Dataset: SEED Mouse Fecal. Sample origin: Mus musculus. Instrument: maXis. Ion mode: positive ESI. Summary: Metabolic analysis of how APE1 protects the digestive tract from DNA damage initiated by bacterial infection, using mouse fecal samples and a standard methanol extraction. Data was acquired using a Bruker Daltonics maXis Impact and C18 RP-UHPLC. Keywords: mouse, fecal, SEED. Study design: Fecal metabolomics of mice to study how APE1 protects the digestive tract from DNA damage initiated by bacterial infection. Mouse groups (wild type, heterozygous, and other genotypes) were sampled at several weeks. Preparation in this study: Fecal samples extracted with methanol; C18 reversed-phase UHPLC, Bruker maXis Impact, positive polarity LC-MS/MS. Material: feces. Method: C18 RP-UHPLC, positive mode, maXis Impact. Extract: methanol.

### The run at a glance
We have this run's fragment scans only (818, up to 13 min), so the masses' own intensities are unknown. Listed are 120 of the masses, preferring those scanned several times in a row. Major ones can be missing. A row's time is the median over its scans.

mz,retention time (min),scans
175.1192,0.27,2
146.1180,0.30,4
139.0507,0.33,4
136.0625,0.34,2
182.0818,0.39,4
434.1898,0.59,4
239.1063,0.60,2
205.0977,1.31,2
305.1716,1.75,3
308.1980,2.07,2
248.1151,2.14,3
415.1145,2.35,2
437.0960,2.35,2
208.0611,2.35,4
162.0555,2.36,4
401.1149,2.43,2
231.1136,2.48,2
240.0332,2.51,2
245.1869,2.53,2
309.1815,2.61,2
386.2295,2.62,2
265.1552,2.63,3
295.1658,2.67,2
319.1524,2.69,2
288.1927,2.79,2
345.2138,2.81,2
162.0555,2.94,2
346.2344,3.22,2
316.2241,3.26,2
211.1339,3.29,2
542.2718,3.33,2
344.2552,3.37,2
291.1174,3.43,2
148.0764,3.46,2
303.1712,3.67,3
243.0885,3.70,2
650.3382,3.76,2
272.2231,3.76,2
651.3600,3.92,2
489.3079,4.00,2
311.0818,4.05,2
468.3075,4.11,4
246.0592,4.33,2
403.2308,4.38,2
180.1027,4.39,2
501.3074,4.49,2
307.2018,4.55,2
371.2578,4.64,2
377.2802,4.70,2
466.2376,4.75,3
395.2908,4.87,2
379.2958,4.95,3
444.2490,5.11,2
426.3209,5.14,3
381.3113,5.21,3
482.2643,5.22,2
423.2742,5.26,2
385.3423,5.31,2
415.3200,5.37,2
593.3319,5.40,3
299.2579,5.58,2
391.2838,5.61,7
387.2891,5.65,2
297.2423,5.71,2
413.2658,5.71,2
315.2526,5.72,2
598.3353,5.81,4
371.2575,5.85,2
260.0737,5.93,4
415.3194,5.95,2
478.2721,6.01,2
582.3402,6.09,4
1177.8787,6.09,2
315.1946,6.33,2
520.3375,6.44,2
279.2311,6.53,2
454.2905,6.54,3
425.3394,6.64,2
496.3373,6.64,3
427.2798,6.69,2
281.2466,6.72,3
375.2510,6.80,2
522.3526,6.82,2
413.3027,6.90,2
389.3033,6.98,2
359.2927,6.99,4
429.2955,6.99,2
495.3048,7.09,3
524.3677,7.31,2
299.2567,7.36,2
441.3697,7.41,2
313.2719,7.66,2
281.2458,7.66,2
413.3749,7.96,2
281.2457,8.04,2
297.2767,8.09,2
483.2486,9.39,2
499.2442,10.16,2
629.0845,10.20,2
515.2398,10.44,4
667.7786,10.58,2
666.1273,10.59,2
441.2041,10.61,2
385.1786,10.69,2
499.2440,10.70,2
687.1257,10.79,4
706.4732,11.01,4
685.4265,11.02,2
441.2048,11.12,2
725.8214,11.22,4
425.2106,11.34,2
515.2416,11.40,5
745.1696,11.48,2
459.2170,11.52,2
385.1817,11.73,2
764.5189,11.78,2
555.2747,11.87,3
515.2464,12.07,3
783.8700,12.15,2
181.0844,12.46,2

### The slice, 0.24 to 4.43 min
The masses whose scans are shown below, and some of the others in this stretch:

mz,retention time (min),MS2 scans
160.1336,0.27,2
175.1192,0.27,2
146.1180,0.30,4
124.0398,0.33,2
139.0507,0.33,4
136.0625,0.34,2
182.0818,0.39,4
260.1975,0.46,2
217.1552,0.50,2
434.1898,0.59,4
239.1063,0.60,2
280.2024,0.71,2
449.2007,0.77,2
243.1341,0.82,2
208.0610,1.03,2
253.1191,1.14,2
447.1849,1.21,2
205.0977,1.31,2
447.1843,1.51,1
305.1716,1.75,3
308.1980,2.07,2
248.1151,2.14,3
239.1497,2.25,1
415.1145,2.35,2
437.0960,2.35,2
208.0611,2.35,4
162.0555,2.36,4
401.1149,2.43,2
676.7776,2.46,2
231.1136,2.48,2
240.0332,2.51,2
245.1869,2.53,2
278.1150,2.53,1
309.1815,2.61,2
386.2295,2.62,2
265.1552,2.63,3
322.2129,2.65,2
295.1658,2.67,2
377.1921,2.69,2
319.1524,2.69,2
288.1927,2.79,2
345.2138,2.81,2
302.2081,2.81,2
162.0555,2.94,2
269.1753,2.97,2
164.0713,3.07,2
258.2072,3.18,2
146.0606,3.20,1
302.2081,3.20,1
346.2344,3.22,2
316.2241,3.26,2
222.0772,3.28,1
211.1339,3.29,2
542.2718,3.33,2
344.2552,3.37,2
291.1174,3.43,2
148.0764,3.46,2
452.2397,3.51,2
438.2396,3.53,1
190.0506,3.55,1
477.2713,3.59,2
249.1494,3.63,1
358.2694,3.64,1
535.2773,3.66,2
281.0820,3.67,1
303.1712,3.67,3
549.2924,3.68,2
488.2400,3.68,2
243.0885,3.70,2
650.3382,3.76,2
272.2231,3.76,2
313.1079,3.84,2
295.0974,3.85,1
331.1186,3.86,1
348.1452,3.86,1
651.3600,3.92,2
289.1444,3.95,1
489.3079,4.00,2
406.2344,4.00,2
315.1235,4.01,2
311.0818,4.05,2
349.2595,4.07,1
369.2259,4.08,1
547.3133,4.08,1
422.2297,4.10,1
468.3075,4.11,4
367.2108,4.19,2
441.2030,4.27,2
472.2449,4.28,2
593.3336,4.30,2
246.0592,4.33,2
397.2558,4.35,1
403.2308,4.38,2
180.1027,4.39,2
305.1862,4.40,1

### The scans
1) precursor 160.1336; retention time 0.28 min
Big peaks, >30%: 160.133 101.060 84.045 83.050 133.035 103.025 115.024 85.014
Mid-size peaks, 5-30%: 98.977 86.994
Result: The ion is C8H18NO2+.

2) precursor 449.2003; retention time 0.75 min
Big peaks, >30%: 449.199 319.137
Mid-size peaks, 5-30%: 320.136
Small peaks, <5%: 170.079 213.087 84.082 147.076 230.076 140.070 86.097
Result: Low-mass fragments fit 86.097 C5H12N+, 84.082 C5H10N+.

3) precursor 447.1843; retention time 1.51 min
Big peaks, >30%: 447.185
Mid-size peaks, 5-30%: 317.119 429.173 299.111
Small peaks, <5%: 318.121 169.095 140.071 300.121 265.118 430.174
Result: Formula candidates: C19H28N4NaO7+ 0.21; C21H27N4O7+ 0.09. Precursor loses H2O to 429.173.

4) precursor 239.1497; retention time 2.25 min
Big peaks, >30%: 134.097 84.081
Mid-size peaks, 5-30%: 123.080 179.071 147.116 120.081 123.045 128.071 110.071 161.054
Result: Formula candidates: C11H19N4O2+ 0.17. Low-mass fragments fit 84.081 C5H10N+. Often a marker: 84.081 (lysine or pipecolate immonium); isomers are possible.

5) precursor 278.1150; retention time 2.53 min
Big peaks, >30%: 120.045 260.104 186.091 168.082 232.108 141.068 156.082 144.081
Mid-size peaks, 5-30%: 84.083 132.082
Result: Formula candidates: C13H16N3O4+ 0.27. Precursor loses H2O to 260.104, CH2O2 to 232.108.

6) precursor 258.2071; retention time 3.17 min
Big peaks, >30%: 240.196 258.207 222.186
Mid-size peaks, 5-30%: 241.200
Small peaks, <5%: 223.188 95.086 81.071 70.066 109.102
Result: Ion C14H28NO3+, likely [M+H]+ of C14H27NO3; structure open.
Structure candidates for C14H27NO3 [M+H]+, most likely first:
  CC1NC(CCCCCCCC(=O)O)CCC1O (21%)
  not listed (79%)
Annotated peaks:
  258.207: C14H28NO3+ precursor
  240.196: C14H26NO2+ loss of H2O
  222.186: C14H24NO+ loss of 2 H2O
  95.086: C7H11+ loss of C7H17NO3
  81.071: C6H9+ loss of C8H19NO3

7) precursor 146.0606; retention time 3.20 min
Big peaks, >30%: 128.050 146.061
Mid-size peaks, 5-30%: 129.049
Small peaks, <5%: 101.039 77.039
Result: The ion is C9H8NO+.
Annotated peaks:
  146.061: C9H8NO+ precursor
  128.050: C9H6N+ loss of H2O
  101.039: C8H5+ loss of CH3NO

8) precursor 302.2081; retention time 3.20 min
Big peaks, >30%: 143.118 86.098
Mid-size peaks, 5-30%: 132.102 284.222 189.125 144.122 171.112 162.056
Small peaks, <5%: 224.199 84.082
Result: Ion C14H28N3O4+, likely [M+H]+ of C14H27N3O4; structure open.
Structure candidates for C14H27N3O4 [M+H]+, most likely first:
  Gly-Ile-Ile, CCC(C)C(NC(=O)C(NC(=O)CN)C(C)CC)C(=O)O (17%)
  Gly-Leu-Ile, CCC(C)C(NC(=O)C(CC(C)C)NC(=O)CN)C(=O)O (5%)
  Gly-Ile-Leu, CCC(C)C(NC(=O)CN)C(=O)NC(CC(C)C)C(=O)O (4%)
  not listed (74%)
Annotated peaks:
  189.125: C8H17N2O3+ loss of C6H11NO
  171.112: C8H15N2O2+ loss of C6H13NO2
  162.056: C9H8NO2+
  143.118: C7H15N2O+ loss of C7H13NO3
  132.102: C6H14NO2+ loss of C8H14N2O2
  86.098: C5H12N+
  84.082: C5H10N+

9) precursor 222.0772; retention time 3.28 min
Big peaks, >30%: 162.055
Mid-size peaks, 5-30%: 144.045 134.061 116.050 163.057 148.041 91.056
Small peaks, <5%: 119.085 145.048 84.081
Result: Ion C11H12NO4+, likely [M+H]+ of C11H11NO4; structure open. Likely class: Indoles and derivatives.
Structure candidates for C11H11NO4 [M+H]+, most likely first:
  3,5-dihydroxy-3-(2-oxopropyl)-1H-indol-2-one, CC(=O)CC1(O)C(=O)Nc2ccc(O)cc21 (22%)
  Methyl 5-hydroxyoxindole-3-acetate, COC(=O)CC1C(=O)Nc2ccc(O)cc21 (16%)
  (7-hydroxy-2-oxo-3,4-dihydro-1H-quinolin-3-yl) acetate, CC(=O)OC1Cc2ccc(O)cc2NC1=O (3%)
  not listed (59%)
Annotated peaks:
  162.055: C9H8NO2+ loss of C2H4O2
  148.041: C8H6NO2+ loss of C3H6O2
  144.045: C9H6NO+ loss of C2H6O3
  134.061: C8H8NO+ loss of C3H4O3
  116.050: C8H6N+ loss of C3H6O4
  91.056: C7H7+ loss of C4H5NO4

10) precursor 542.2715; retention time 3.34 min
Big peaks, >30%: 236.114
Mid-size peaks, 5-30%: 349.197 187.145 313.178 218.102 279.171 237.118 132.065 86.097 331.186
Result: Ion C25H40N3O10+, likely [M+H]+ of C25H39N3O10; structure open. Likely class: Carboxylic acids and derivatives.
Structure candidates for C25H39N3O10 [M+H]+, most likely first:
  CC(C)CC(NC(=O)C(NCC(=O)C(O)C(O)C(O)CO)C(C)O)C(=O)NC(Cc1ccccc1)C(=O)O (in silico) (15%)
  CCC(C)C(NC(=O)C(NCC(=O)C(O)C(O)C(O)CO)C(C)O)C(=O)NC(Cc1ccccc1)C(=O)O (in silico) (3%)
  not listed (82%)
Annotated peaks:
  331.186: C15H27N2O6+
  279.171: C15H23N2O3+
  236.114: C9H18NO6+
  218.102: C9H16NO5+
  187.145: C9H19N2O2+
  132.065: C5H10NO3+
  86.097: C5H12N+

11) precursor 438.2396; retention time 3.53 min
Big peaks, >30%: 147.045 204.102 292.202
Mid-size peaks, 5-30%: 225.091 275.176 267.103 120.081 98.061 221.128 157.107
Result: Tentative: Dicoumaroyl Spermidine (C25H31N3O4, [M+H]+), O=C(C=Cc1ccc(O)cc1)NCCCCNCCCNC(=O)C=Cc1ccc(O)cc1, or a close isomer. Class: Benzene and substituted derivatives.
Annotated peaks:
  292.202: C16H26N3O2+ loss of C9H6O2
  221.128: C12H17N2O2+
  204.102: C12H14NO2+
  147.045: C9H7O2+

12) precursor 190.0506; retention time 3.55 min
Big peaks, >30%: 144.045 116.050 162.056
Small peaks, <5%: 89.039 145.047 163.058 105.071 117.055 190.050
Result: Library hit: Kynurenic acid; C10H7NO3; [M+H]+; O=C(O)c1cc(O)c2ccccc2n1.
Annotated peaks:
  190.050: C10H8NO3+ precursor
  162.056: C9H8NO2+ loss of CO
  144.045: C9H6NO+ loss of CH2O2
  116.050: C8H6N+ loss of C2H2O3
  89.039: C7H5+ loss of C3H3NO3

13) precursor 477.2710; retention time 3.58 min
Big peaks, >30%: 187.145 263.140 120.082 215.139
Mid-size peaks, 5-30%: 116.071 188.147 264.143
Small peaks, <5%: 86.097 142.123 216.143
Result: Ion C24H37N4O6+, likely [M+H]+ of C24H36N4O6; structure open.
Structure candidates for C24H36N4O6 [M+H]+, most likely first:
  CCC(C)C(NC(=O)C(N)C(C)O)C(=O)NC(Cc1ccccc1)C(=O)N1CCCC1C(=O)O (in silico) (13%)
  CC(C)CC(NC(=O)C(N)C(C)O)C(=O)NC(Cc1ccccc1)C(=O)N1CCCC1C(=O)O (in silico) (8%)
  not listed (79%)
Annotated peaks:
  263.140: C14H19N2O3+
  215.139: C10H19N2O3+
  187.145: C9H19N2O2+
  142.123: C8H16NO+
  120.082: C8H10N+
  116.071: C5H10NO2+
  86.097: C5H12N+

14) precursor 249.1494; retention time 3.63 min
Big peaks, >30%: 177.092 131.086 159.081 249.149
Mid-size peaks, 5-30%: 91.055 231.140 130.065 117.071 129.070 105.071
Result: The ion is C15H21O3+.
Annotated peaks:
  249.149: C15H21O3+ precursor
  231.140: C15H19O2+ loss of H2O
  177.092: C11H13O2+ loss of C4H8O
  159.081: C11H11O+ loss of C4H10O2
  131.086: C10H11+ loss of C5H10O3
  129.070: C10H9+ loss of C5H12O3
  117.071: C9H9+ loss of C6H12O3
  105.071: C8H9+ loss of C7H12O3
  91.055: C7H7+ loss of C8H14O3

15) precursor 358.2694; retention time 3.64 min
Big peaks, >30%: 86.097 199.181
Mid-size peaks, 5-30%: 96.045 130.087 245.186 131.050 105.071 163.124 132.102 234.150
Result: Ion C18H36N3O4+, likely [M+H]+ of C18H35N3O4; structure open.
Annotated peaks:
  245.186: C12H25N2O3+ loss of C6H11NO
  199.181: C11H23N2O+ loss of C7H13NO3
  163.124: C10H15N2+
  132.102: C6H14NO2+
  131.050: C9H7O+
  130.087: C6H12NO2+
  105.071: C8H9+
  96.045: C5H6NO+
  86.097: C5H12N+

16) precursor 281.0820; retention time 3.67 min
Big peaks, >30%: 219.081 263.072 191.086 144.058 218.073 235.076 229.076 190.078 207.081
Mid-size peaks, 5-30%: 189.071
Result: Ion C17H13O4+, likely [M+H]+ of C17H12O4; structure open. Likely class: Naphthalenes.
Annotated peaks:
  263.072: C17H11O3+ loss of H2O
  235.076: C16H11O2+ loss of CH2O2
  219.081: C16H11O+ loss of CH2O3
  207.081: C15H11O+ loss of C2H2O3
  191.086: C15H11+ loss of C2H2O4
  189.071: C15H9+ loss of C2H4O4

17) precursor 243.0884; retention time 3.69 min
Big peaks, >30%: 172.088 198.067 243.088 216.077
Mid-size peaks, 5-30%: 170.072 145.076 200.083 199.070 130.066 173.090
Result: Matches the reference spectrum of lumichrome. Formula C12H10N4O2, ion [M+H]+, structure Cc1cc2nc3nc(O)nc(O)c3nc2cc1C. Class: Organoheterocyclic compounds > Pteridines and derivatives.
Annotated peaks:
  243.088: C12H11N4O2+ precursor
  216.077: C11H10N3O2+ loss of HCN
  200.083: C11H10N3O+ loss of HNCO
  198.067: C11H8N3O+ loss of CH3NO
  172.088: C10H10N3+ loss of C2HNO2
  170.072: C10H8N3+ loss of C2H3NO2
  145.076: C9H9N2+ loss of C3H2N2O2
  130.066: C9H8N+ loss of C3H3N3O2

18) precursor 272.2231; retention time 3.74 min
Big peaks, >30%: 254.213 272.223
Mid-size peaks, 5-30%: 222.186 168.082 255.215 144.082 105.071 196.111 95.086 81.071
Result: Ion C15H30NO3+, likely [M+H]+ of C15H29NO3; structure open.
Structure candidates for C15H29NO3 [M+H]+, most likely first:
  COC(=O)CCCCCCCC1CCC(O)C(C)N1 (27%)
  not listed (73%)
Annotated peaks:
  272.223: C15H30NO3+ precursor
  254.213: C15H28NO2+ loss of H2O
  222.186: C14H24NO+
  105.071: C8H9+
  95.086: C7H11+ loss of C8H19NO3
  81.071: C6H9+ loss of C9H21NO3

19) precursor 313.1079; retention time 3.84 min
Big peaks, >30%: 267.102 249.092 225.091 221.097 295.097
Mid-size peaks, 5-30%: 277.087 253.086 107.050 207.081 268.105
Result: The ion is C18H17O5+.
Annotated peaks:
  295.097: C18H15O4+ loss of H2O
  277.087: C18H13O3+ loss of 2 H2O
  267.102: C17H15O3+ loss of CH2O2
  253.086: C16H13O3+ loss of C2H4O2
  249.092: C17H13O2+ loss of CH2O2 + H2O
  225.091: C15H13O2+ loss of C3H4O3
  221.097: C16H13O+ loss of C2H4O4
  207.081: C15H11O+ loss of C3H6O4
  107.050: C7H7O+

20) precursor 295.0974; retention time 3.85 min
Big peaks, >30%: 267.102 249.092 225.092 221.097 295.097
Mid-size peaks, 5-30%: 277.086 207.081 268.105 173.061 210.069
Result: The ion is C18H15O4+.
Annotated peaks:
  295.097: C18H15O4+ precursor
  277.086: C18H13O3+ loss of H2O
  267.102: C17H15O3+ loss of CO
  249.092: C17H13O2+ loss of CH2O2
  225.092: C15H13O2+ loss of C3H2O2
  221.097: C16H13O+ loss of C2H2O3
  207.081: C15H11O+ loss of C3H4O3
  173.061: C11H9O2+ loss of C7H6O2

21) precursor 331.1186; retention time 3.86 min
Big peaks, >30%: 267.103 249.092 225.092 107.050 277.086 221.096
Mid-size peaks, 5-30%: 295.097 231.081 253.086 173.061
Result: Ion C18H19O6+, likely [M+H]+ of C18H18O6; structure open.
Annotated peaks:
  295.097: C18H15O4+ loss of 2 H2O
  277.086: C18H13O3+ loss of 3 H2O
  267.103: C17H15O3+ loss of CH2O2 + H2O
  253.086: C16H13O3+ loss of C2H6O3
  249.092: C17H13O2+
  231.081: C17H11O+
  225.092: C15H13O2+ loss of C3H6O4
  221.096: C16H13O+ loss of C2H6O5
  173.061: C11H9O2+ loss of C7H10O4
  107.050: C7H7O+

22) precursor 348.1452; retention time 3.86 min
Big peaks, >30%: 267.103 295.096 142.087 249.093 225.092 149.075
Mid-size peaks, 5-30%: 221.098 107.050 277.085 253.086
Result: Elutes with scan 21, and together they fit one molecule, C18H18O6, as [M+H]+ there and [M+NH4]+ here. That would make the ion C18H22NO6+.
Annotated peaks:
  295.096: C18H15O4+ loss of 2 H2O + NH3
  277.085: C18H13O3+
  267.103: C17H15O3+
  253.086: C16H13O3+
  249.093: C17H13O2+
  225.092: C15H13O2+ loss of C3H9NO4
  221.098: C16H13O+
  107.050: C7H7O+

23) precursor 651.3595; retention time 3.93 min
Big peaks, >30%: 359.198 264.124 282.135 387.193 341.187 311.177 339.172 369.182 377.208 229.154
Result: Ion C32H51N4O10+, likely [M+H]+ of C32H50N4O10; structure open. Likely class: Carboxylic acids and derivatives.
Structure candidates for C32H50N4O10 [M+H]+, most likely first:
  CC(C)CC(NC(=O)C(Cc1ccccc1)NCC(=O)C(O)C(O)C(O)CO)C(=O)NC(CC(C)C)C(=O)N1CCCC1C(=O)O (in silico) (18%)
  not listed (82%)
Annotated peaks:
  377.208: C20H29N2O5+
  369.182: C21H25N2O4+
  359.198: C20H27N2O4+
  282.135: C14H20NO5+
  264.124: C14H18NO4+
  229.154: C11H21N2O3+

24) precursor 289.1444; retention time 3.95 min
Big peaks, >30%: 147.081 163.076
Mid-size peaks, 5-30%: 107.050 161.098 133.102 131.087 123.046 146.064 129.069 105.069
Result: Ion C17H21O4+, likely [M+H]+ of C17H20O4; structure open.
Annotated peaks:
  163.076: C10H11O2+ loss of C7H10O2
  161.098: C11H13O+ loss of C6H8O3
  147.081: C10H11O+ loss of C7H10O3
  133.102: C10H13+ loss of C7H8O4
  131.087: C10H11+ loss of C7H10O4
  129.069: C10H9+ loss of C7H12O4
  107.050: C7H7O+ loss of C10H14O3
  105.069: C8H9+ loss of C9H12O4

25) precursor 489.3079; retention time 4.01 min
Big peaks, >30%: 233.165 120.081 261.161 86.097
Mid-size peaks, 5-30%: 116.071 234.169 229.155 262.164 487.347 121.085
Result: Ion C26H41N4O5+, likely [M+H]+ of C26H40N4O5; structure open. Likely class: Polypeptides.
Annotated peaks:
  233.165: C14H21N2O+
  229.155: C11H21N2O3+
  120.081: C8H10N+
  116.071: C5H10NO2+
  86.097: C5H12N+

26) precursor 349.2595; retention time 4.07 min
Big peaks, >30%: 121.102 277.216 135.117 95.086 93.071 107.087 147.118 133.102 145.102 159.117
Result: Ion C18H37O6+, likely [M+H]+ of C18H36O6; structure open.
Annotated peaks:
  277.216: C18H29O2+
  159.117: C12H15+
  147.118: C11H15+
  145.102: C11H13+
  135.117: C10H15+
  133.102: C10H13+
  121.102: C9H13+
  107.087: C8H11+
  95.086: C7H11+
  93.071: C7H9+

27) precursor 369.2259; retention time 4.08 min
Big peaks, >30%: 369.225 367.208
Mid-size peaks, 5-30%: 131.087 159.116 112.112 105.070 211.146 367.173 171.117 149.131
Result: Low-mass fragments fit 112.112 C7H14N+.

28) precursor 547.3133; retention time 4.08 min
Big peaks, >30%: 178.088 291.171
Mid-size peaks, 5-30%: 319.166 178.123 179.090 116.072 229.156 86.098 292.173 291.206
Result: Ion C28H43N4O7+, likely [M+H]+ of C28H42N4O7; structure open.
Annotated peaks:
  319.166: C17H23N2O4+
  291.171: C16H23N2O3+
  178.123: C11H16NO+
  178.088: C10H12NO2+
  116.072: C5H10NO2+
  86.098: C5H12N+

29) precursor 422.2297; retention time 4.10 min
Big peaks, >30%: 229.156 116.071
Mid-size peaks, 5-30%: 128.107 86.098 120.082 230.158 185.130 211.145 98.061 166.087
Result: Ion C21H32N3O6+, likely [M+H]+ of C21H31N3O6; structure open. Likely class: Carboxylic acids and derivatives.
Annotated peaks:
  229.156: C11H21N2O3+ loss of C10H11NO3
  211.145: C11H19N2O2+
  185.130: C9H17N2O2+
  166.087: C9H12NO2+
  128.107: C7H14NO+
  120.082: C8H10N+
  116.071: C5H10NO2+
  98.061: C5H8NO+
  86.098: C5H12N+

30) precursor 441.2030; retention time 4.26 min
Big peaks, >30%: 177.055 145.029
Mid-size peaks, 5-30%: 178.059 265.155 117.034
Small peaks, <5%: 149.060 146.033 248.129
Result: Diferuloyl putrescine, C24H28N2O6, [M+H]+, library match (level 2). SMILES COc1cc(C=CC(=O)NCCCCNC(=O)C=Cc2ccc(O)c(OC)c2)ccc1O.
Annotated peaks:
  265.155: C14H21N2O3+ loss of C10H8O3
  248.129: C14H18NO3+ loss of C10H11NO3
  177.055: C10H9O3+ feruloyl acylium
  149.060: C9H9O2+
  145.029: C9H5O2+
  117.034: C8H5O+

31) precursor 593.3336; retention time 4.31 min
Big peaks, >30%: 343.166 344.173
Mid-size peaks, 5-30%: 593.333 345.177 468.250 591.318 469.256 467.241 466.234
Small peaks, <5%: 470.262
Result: Ion C33H45N4O6+, likely [M+H]+ of C33H44N4O6; structure open. Likely class: Tetrapyrroles and derivatives.
Structure candidates for C33H44N4O6 [M+H]+, most likely first:
  CCC1=C(C)C(=O)NC1CC1=NC(=Cc2[nH]c(CC3NC(=O)C(CC)C3C)c(C)c2CCC(=O)O)C(CCC(=O)O)=C1C (in silico) (12%)
  CCC=C(C)C(Cc1[nH]c(C=C2N=C(CC3NC(=O)C(C)=C3CC)C(C)=C2CCC(=O)O)c(CCC(=O)O)c1C)NC=O (4%)
  not listed (84%)
Annotated peaks:
  593.333: C33H45N4O6+ precursor
  469.256: C28H37O6+ loss of C5H8N4
  467.241: C28H35O6+ loss of C5H10N4

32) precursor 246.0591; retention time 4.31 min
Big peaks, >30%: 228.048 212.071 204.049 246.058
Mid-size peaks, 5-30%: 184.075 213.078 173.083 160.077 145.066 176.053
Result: Tentative composition C13H12NO2S+. This scan alone may not settle the call.
Structure candidates for C13H11NO2S [M+H]+, most likely first:
  2-(2-aminophenyl)sulfanylbenzoic acid, Nc1ccccc1Sc1ccccc1C(=O)O (10%)
  2-methyl-10H-phenothiazine 5,5-dioxide, Cc1ccc2c(c1)Nc1ccccc1S2(=O)=O (3%)
  O=C(O)c1cc2n(c1-c1ccccc1)CSC2 (3%)
  not listed (84%)
Annotated peaks:
  246.058: C13H12NO2S+ precursor
  228.048: C13H10NOS+ loss of H2O
  212.071: C13H10NO2+ loss of H2S
  204.049: C11H10NOS+ loss of C2H2O
  184.075: C12H10NO+ loss of CH2OS
  176.053: C10H10NS+ loss of C3H2O2
  160.077: C10H10NO+ loss of C3H2OS
  145.066: C10H9O+ loss of C3H3NOS

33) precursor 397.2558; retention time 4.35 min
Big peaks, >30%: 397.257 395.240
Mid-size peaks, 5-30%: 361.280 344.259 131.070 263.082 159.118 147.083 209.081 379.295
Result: Precursor loses HCl to 361.280.

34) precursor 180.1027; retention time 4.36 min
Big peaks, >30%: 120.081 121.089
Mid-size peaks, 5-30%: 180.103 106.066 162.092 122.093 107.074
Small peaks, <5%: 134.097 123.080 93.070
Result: Tentative composition C10H14NO2+. This scan alone may not settle the call.
Annotated peaks:
  180.103: C10H14NO2+ precursor
  162.092: C10H12NO+ loss of H2O
  120.081: C8H10N+ loss of C2H4O2
  106.066: C7H8N+ loss of C3H6O2

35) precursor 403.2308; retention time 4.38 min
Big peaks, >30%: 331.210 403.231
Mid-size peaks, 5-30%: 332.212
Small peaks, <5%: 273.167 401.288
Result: Ion C18H36NaO8+, likely [M+Na]+ of C18H36O8; structure open.

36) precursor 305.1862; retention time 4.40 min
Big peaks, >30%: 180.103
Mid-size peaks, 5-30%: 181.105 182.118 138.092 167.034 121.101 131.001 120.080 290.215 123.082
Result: Formula candidates: C17H25N2O3+ 0.29.

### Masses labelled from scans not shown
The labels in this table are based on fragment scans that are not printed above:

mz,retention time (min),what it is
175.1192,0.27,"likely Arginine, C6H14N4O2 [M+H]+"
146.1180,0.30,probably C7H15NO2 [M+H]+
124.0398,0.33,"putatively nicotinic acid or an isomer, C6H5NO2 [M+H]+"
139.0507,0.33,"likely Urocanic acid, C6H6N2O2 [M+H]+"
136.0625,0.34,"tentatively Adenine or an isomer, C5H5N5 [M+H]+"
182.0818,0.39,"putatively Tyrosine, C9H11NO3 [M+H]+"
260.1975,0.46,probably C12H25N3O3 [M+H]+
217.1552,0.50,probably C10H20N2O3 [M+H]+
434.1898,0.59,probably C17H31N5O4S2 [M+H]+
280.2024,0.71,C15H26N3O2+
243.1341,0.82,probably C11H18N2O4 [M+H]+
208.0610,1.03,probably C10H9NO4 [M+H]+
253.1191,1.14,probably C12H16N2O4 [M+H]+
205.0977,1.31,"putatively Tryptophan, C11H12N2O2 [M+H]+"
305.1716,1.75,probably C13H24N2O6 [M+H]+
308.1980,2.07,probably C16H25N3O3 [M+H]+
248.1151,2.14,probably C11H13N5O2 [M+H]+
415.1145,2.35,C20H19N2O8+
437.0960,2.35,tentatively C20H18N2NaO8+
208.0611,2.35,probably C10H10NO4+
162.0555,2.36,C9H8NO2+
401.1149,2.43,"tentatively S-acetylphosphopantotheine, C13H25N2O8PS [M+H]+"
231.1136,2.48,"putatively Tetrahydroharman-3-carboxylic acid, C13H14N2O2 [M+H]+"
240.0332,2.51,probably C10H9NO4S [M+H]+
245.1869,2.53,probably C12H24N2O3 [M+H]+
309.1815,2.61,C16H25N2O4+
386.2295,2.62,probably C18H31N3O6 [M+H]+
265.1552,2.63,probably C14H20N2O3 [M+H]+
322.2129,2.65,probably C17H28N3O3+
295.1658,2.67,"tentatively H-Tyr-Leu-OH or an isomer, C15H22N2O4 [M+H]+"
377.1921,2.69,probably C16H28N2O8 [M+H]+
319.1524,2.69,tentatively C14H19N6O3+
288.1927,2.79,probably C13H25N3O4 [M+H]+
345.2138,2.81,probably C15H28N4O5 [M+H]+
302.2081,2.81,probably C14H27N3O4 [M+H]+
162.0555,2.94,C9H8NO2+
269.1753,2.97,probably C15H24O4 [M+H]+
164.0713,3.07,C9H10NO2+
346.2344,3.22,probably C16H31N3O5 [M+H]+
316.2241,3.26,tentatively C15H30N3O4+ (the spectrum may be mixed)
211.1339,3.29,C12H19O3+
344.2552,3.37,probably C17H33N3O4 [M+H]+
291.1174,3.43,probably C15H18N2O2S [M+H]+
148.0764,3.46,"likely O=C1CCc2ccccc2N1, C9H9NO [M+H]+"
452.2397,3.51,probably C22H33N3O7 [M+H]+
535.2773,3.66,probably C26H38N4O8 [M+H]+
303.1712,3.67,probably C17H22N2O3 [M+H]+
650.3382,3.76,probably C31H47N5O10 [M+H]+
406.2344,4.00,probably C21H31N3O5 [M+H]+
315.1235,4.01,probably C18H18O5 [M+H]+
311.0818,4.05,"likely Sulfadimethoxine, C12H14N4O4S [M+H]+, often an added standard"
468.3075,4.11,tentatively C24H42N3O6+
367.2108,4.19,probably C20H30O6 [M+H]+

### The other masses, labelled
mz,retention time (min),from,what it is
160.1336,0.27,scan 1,probably C8H18NO2+
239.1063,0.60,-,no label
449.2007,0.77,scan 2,no label
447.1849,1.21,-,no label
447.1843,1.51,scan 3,no label
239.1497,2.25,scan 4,no label
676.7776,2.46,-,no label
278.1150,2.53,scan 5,no label
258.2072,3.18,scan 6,probably C14H27NO3 [M+H]+
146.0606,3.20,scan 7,C9H8NO+
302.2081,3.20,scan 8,probably C14H27N3O4 [M+H]+
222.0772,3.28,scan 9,probably C11H11NO4 [M+H]+
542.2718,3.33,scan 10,probably C25H39N3O10 [M+H]+
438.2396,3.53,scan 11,"tentatively Dicoumaroyl Spermidine or an isomer, C25H31N3O4 [M+H]+"
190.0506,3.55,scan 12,"putatively Kynurenic acid, C10H7NO3 [M+H]+"
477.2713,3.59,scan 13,probably C24H36N4O6 [M+H]+
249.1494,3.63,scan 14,C15H21O3+
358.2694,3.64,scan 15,probably C18H35N3O4 [M+H]+
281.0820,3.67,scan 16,probably C17H12O4 [M+H]+
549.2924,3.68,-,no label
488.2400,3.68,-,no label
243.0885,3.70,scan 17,"putatively lumichrome, C12H10N4O2 [M+H]+"
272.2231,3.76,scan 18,probably C15H29NO3 [M+H]+
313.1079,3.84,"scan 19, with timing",probably [M+H-H2O]+ of the molecule that gives 331.1186 (C18H18O6)
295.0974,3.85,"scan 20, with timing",probably [M+H-2H2O]+ of the molecule that gives 331.1186 (C18H18O6)
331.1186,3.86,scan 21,probably C18H18O6 [M+H]+
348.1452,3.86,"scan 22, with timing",probably [M+NH4]+ of the molecule that gives 331.1186 (C18H18O6)
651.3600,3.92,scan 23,probably C32H50N4O10 [M+H]+
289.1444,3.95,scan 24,probably C17H20O4 [M+H]+
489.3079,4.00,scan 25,probably C26H40N4O5 [M+H]+
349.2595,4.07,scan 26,probably C18H36O6 [M+H]+
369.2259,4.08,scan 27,no label
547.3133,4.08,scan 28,probably C28H42N4O7 [M+H]+
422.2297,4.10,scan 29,probably C21H31N3O6 [M+H]+
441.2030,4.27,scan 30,"putatively Diferuloyl putrescine, C24H28N2O6 [M+H]+"
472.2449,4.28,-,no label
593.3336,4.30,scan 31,probably C33H44N4O6 [M+H]+
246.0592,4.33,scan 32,tentatively C13H12NO2S+
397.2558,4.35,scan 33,no label
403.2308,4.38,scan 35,probably C18H36O8 [M+Na]+
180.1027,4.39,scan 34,tentatively C10H14NO2+
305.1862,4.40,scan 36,no label

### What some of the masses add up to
- At 3.86 min, 4 masses probably come from one molecule, C18H18O6: 331.1186 [M+H]+, 348.1452 [M+NH4]+, 313.1079 [M+H-H2O]+ and 295.0974 [M+H-2H2O]+.